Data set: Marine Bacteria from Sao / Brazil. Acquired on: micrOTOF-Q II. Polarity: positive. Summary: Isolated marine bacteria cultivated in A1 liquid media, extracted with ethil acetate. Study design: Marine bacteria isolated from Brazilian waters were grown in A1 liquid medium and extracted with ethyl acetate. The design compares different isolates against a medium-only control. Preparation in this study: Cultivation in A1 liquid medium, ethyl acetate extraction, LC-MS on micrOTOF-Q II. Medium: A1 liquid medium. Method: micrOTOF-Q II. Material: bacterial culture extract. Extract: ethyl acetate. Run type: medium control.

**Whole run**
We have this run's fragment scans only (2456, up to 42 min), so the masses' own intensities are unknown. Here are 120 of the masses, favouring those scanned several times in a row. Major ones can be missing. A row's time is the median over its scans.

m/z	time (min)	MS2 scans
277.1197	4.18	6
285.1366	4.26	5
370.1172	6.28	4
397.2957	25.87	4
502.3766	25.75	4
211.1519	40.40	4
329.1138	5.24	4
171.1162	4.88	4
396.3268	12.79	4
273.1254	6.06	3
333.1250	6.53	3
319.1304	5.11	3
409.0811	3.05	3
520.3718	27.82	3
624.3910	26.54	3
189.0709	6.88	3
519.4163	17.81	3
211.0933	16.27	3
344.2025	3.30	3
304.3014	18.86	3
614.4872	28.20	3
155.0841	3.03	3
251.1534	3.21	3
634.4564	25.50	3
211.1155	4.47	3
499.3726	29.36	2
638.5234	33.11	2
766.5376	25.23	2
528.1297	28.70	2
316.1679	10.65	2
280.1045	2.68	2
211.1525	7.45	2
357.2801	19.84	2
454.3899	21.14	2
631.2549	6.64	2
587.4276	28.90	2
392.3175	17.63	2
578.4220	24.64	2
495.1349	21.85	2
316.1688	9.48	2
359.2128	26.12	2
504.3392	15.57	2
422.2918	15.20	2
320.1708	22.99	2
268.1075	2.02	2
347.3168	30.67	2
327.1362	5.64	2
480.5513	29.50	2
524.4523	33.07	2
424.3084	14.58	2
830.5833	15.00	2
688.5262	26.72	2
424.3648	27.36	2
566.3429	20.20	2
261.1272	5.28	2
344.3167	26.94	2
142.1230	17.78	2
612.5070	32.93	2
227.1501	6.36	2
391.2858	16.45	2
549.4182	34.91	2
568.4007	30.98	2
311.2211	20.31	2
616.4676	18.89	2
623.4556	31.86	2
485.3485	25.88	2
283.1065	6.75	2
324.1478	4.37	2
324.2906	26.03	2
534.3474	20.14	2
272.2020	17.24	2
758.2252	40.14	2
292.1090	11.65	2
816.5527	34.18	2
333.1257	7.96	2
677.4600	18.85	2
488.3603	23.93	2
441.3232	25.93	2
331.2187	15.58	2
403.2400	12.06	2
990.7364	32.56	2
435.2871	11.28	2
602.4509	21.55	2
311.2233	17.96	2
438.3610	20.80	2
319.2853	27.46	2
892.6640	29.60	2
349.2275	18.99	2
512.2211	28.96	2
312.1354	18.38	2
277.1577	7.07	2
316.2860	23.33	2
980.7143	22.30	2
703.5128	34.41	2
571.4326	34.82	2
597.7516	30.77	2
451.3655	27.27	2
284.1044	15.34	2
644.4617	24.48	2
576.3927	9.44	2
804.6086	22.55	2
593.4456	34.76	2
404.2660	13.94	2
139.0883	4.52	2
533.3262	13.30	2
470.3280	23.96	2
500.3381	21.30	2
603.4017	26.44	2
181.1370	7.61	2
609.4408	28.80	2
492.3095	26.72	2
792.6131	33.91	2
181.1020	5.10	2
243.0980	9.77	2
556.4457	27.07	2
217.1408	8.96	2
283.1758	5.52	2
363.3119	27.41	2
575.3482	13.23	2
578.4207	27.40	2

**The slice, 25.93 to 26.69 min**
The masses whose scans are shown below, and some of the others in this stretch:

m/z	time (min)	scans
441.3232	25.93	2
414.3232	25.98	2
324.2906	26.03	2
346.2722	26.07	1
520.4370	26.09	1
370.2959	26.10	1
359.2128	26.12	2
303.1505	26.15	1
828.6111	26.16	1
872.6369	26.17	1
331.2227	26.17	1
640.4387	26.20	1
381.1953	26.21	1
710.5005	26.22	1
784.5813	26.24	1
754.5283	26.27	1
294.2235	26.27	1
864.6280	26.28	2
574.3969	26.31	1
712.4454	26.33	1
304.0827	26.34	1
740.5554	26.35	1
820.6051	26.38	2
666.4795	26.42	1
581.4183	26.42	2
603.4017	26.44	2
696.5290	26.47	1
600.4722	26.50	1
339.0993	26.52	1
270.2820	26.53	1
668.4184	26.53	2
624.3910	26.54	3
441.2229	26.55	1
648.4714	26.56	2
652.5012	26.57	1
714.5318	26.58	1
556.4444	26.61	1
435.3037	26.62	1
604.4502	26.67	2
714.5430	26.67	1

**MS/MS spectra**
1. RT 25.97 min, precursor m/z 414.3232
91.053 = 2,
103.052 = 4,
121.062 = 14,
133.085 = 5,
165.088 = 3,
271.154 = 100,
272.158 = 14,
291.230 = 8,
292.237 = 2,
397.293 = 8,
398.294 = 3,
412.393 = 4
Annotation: Tentatively CCCCCCC(C)(C)c1ccc(OCCOCCOCCOCCO)cc1 or a related isomer (C23H40O5, [M+NH4]+).
Annotated peaks: 397.293 C23H41O5+; 271.154 C14H23O5+
Possible structures for C23H40O5 [M+NH4]+ (probability): 41% CCCCCCC(C)(C)c1ccc(OCCOCCOCCOCCO)cc1; 59% other

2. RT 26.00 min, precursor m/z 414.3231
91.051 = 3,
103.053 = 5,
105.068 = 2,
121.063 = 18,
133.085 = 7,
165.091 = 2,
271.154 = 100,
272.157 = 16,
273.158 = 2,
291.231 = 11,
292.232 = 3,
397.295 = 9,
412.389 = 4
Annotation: Tentatively CCCCCCC(C)(C)c1ccc(OCCOCCOCCOCCO)cc1 or a related isomer (C23H40O5, [M+NH4]+).
Annotated peaks: 397.295 C23H41O5+; 271.154 C14H23O5+; 121.063 C8H9O+; 103.053 C8H7+
Possible structures for C23H40O5 [M+NH4]+ (probability): 41% CCCCCCC(C)(C)c1ccc(OCCOCCOCCOCCO)cc1; 59% other

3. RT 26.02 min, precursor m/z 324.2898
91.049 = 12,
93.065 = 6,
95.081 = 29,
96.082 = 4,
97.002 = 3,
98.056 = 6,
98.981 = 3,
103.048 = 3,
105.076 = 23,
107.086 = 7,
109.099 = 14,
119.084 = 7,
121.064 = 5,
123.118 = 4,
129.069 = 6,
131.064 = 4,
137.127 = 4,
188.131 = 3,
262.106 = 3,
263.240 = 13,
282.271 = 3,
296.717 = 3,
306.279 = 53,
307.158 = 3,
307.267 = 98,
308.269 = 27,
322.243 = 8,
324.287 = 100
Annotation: The ion is C20H38NO2+.

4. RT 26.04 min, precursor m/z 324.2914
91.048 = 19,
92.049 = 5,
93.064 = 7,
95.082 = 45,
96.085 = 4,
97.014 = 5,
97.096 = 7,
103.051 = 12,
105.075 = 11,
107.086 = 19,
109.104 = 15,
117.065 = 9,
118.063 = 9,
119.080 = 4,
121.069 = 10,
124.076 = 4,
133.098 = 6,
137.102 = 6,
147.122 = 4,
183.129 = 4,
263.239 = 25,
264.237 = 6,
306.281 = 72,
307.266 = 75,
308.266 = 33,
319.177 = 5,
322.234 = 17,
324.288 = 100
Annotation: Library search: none. Formula: undetermined. Fragments with one fitting formula: 119.080 C4H11N2O2+, 107.086 C8H11+.

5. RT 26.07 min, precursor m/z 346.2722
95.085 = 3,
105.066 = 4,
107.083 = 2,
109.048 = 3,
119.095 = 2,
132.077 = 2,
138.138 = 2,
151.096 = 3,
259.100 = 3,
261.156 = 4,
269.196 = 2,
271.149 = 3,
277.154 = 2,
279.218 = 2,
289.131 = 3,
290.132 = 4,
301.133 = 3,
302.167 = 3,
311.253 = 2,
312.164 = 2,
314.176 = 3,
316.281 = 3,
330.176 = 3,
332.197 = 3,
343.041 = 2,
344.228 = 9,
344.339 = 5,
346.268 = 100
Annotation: The ion is C20H37NNaO2+. Another ion of the same compound would help confirm this.

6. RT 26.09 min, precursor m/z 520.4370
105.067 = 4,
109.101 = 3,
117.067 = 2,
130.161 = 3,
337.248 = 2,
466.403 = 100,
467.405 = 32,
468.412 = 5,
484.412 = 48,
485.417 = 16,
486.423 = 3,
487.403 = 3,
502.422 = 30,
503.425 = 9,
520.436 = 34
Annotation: Tentatively CCCCCCCCNC(=O)CCC(C)C1CCC2C3C(O)CC4CC(O)CCC4(C)C3CC(O)C12C or a related isomer (C32H57NO4, [M+H]+). Likely class: Steroids and steroid derivatives.
Annotated peaks: 520.436 C32H58NO4+ precursor; 502.422 C32H56NO3+; 484.412 C32H54NO2+; 466.403 C32H52NO+
Possible structures for C32H57NO4 [M+H]+ (probability): 41% CCCCCCCCNC(=O)CCC(C)C1CCC2C3C(O)CC4CC(O)CCC4(C)C3CC(O)C12C; 59% other

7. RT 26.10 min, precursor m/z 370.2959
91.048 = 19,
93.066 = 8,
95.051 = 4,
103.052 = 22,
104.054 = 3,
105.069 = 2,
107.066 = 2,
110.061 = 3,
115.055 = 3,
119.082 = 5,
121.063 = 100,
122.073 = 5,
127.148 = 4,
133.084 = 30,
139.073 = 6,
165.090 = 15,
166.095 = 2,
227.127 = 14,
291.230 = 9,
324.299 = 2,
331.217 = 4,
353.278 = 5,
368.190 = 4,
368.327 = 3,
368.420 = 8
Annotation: Ion C21H40NO4+, likely [M+NH4]+ of C21H36O4; structure open.
Annotated peaks: 291.230 C19H31O2+; 227.127 C12H19O4+; 165.090 C10H13O2+; 121.063 C8H9O+
Possible structures for C21H36O4 [M+NH4]+ (probability): 16% CCCCCCC(C)(C)c1ccc(OCCOCCOCCO)cc1; 84% other

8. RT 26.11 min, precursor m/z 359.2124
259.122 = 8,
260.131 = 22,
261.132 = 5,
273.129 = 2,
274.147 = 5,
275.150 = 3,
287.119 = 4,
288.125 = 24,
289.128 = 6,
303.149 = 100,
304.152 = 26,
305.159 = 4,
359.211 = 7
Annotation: The ion is C24H27N2O+.
Annotated peaks: 359.211 C24H27N2O+ precursor; 303.149 C20H19N2O+; 287.119 C19H15N2O+; 259.122 C18H15N2+

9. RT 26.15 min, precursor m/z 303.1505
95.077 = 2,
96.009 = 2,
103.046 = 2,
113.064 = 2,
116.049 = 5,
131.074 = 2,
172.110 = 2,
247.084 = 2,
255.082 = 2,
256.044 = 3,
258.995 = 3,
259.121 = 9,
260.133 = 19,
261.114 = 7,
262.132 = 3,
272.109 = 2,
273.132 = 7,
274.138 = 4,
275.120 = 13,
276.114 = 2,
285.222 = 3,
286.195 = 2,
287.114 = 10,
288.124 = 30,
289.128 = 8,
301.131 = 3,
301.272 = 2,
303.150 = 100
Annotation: Tentative composition C20H19N2O+.
Annotated peaks: 303.150 C20H19N2O+ precursor; 287.114 C19H15N2O+; 259.121 C18H15N2+; 247.084 C16H11N2O+; 172.110 C12H14N+; 116.049 C8H6N+

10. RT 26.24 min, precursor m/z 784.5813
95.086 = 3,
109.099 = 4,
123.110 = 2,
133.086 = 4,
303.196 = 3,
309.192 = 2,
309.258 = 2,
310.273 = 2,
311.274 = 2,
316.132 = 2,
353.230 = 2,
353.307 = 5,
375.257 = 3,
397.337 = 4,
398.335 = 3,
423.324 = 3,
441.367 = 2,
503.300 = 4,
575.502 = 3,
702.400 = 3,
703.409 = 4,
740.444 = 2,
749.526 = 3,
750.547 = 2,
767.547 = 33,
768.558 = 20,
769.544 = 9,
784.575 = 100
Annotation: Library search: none. Formula: undetermined. Losses from the precursor: NH3 to 767.547. Fragments with one fitting formula: 95.086 C7H11+.

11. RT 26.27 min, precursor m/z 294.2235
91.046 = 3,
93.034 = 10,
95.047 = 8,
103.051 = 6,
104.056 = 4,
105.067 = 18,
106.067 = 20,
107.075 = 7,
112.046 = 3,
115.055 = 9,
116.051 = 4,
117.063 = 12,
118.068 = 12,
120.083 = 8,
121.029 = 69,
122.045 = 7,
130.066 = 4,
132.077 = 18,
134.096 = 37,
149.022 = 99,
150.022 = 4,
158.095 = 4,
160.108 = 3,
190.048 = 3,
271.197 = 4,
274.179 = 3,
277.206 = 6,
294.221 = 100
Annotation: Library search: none. Formula: undetermined. Fragments with one fitting formula: 134.096 C9H12N+, 115.055 C9H7+.

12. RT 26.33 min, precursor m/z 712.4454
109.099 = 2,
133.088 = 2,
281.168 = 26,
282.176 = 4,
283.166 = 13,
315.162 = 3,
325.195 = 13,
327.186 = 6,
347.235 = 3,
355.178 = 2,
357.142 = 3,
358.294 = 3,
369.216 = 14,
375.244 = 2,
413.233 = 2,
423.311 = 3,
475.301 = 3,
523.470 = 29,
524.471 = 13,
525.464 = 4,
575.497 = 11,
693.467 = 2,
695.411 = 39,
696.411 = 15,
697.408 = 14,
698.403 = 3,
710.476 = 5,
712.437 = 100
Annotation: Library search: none. Ranked ion formulas (unconfirmed): C34H67NO12P+ 0.26. Losses from the precursor: NH3 to 695.411.

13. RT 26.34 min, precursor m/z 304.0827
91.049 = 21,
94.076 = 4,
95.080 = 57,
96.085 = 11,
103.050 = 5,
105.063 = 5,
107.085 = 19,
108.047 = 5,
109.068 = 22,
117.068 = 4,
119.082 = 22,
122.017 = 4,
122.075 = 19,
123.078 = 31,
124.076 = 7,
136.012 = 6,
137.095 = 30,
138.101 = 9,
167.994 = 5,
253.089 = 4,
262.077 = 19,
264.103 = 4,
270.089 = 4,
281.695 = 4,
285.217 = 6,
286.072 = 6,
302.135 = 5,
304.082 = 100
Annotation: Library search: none. Formula: undetermined. Fragments with one fitting formula: 107.085 C8H11+.

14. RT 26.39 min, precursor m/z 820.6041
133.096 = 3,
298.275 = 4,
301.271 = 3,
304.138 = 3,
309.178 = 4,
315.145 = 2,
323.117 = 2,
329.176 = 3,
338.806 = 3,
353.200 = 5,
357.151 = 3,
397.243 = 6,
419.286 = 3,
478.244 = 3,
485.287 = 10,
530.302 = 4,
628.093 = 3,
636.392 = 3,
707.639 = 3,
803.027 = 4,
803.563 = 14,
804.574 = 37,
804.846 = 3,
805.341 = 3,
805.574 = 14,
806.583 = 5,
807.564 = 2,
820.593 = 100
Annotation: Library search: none. Formula: undetermined. Fragments with one fitting formula: 133.096 C5H13N2O2+.

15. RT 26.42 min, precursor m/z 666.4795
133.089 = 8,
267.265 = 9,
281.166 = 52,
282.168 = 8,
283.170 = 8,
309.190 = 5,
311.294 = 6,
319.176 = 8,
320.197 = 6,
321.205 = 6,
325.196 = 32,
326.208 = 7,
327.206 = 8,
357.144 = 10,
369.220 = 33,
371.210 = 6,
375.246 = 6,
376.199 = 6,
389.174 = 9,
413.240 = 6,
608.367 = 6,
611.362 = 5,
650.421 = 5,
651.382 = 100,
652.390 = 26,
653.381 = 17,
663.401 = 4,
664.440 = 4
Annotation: Tentative composition C32H69NNaO11+. Another ion of the same compound would help confirm this. Much of the strong signal is not assigned to this ion.

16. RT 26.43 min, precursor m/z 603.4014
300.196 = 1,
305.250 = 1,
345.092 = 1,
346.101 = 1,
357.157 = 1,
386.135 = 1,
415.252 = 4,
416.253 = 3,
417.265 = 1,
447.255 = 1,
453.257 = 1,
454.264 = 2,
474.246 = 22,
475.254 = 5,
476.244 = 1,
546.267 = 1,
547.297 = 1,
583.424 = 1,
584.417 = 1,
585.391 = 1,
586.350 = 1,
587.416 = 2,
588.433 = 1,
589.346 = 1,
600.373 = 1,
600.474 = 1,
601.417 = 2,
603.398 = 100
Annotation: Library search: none. Ranked ion formulas (unconfirmed): C34H55N2O7+ 0.33.

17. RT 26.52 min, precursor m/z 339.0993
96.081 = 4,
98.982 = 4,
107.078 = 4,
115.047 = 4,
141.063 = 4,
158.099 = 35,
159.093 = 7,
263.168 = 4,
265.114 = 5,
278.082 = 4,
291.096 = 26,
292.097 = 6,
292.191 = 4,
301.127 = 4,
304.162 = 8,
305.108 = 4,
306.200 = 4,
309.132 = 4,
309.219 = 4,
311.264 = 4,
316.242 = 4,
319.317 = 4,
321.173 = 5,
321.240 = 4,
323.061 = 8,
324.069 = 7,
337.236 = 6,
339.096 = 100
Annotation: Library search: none. Formula: undetermined. Losses from the precursor: H2S to 305.108. Fragments with one fitting formula: 96.081 C6H10N+.

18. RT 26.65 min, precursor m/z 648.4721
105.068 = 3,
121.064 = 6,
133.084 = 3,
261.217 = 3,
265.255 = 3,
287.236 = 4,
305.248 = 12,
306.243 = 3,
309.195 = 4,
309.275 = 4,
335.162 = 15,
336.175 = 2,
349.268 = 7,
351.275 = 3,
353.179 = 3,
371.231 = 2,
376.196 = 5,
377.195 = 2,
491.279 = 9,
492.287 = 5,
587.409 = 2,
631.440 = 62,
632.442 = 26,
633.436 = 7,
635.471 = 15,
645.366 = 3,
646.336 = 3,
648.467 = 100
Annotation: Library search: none. Ranked ion formulas (unconfirmed): C34H66NO10+ 0.28. Losses from the precursor: NH3 to 631.440.

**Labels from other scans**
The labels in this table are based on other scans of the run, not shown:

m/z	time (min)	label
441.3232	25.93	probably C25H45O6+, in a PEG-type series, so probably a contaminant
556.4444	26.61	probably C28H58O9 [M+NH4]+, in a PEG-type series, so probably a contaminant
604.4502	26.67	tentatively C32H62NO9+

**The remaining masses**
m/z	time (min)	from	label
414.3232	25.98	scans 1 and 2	tentatively CCCCCCC(C)(C)c1ccc(OCCOCCOCCOCCO)cc1 or an isomer, C23H40O5 [M+NH4]+, usually a lab contaminant
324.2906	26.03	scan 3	probably C20H38NO2+
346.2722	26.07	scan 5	probably C20H37NNaO2+
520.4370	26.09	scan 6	tentatively CCCCCCCCNC(=O)CCC(C)C1CCC2C3C(O)CC4CC(O)CCC4(C)C3CC(O)C12C or an isomer, C32H57NO4 [M+H]+
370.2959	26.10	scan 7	probably C21H36O4 [M+NH4]+
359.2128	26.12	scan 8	C24H27N2O+
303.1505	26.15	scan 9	tentatively C20H19N2O+
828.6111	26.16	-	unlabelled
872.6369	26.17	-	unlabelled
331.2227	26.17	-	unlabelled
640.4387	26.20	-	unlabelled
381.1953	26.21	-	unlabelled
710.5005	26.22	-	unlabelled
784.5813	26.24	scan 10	unlabelled
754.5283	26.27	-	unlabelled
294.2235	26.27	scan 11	unlabelled
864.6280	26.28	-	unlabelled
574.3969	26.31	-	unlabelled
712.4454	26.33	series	probably a PEG-type polymer or detergent, in a series with steps of C2H4O
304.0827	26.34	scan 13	unlabelled
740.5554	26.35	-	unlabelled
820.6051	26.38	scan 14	unlabelled
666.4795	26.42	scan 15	tentatively C32H69NNaO11+ (the spectrum may be mixed)
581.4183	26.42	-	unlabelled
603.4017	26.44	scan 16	unlabelled
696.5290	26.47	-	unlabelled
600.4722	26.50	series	probably a PEG-type polymer or detergent, in a series with steps of C2H4O
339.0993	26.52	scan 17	unlabelled
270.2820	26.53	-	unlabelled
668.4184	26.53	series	probably a PEG-type polymer or detergent, in a series with steps of C2H4O
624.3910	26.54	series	probably a PEG-type polymer or detergent, in a series with steps of C2H4O
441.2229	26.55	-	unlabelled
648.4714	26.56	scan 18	unlabelled
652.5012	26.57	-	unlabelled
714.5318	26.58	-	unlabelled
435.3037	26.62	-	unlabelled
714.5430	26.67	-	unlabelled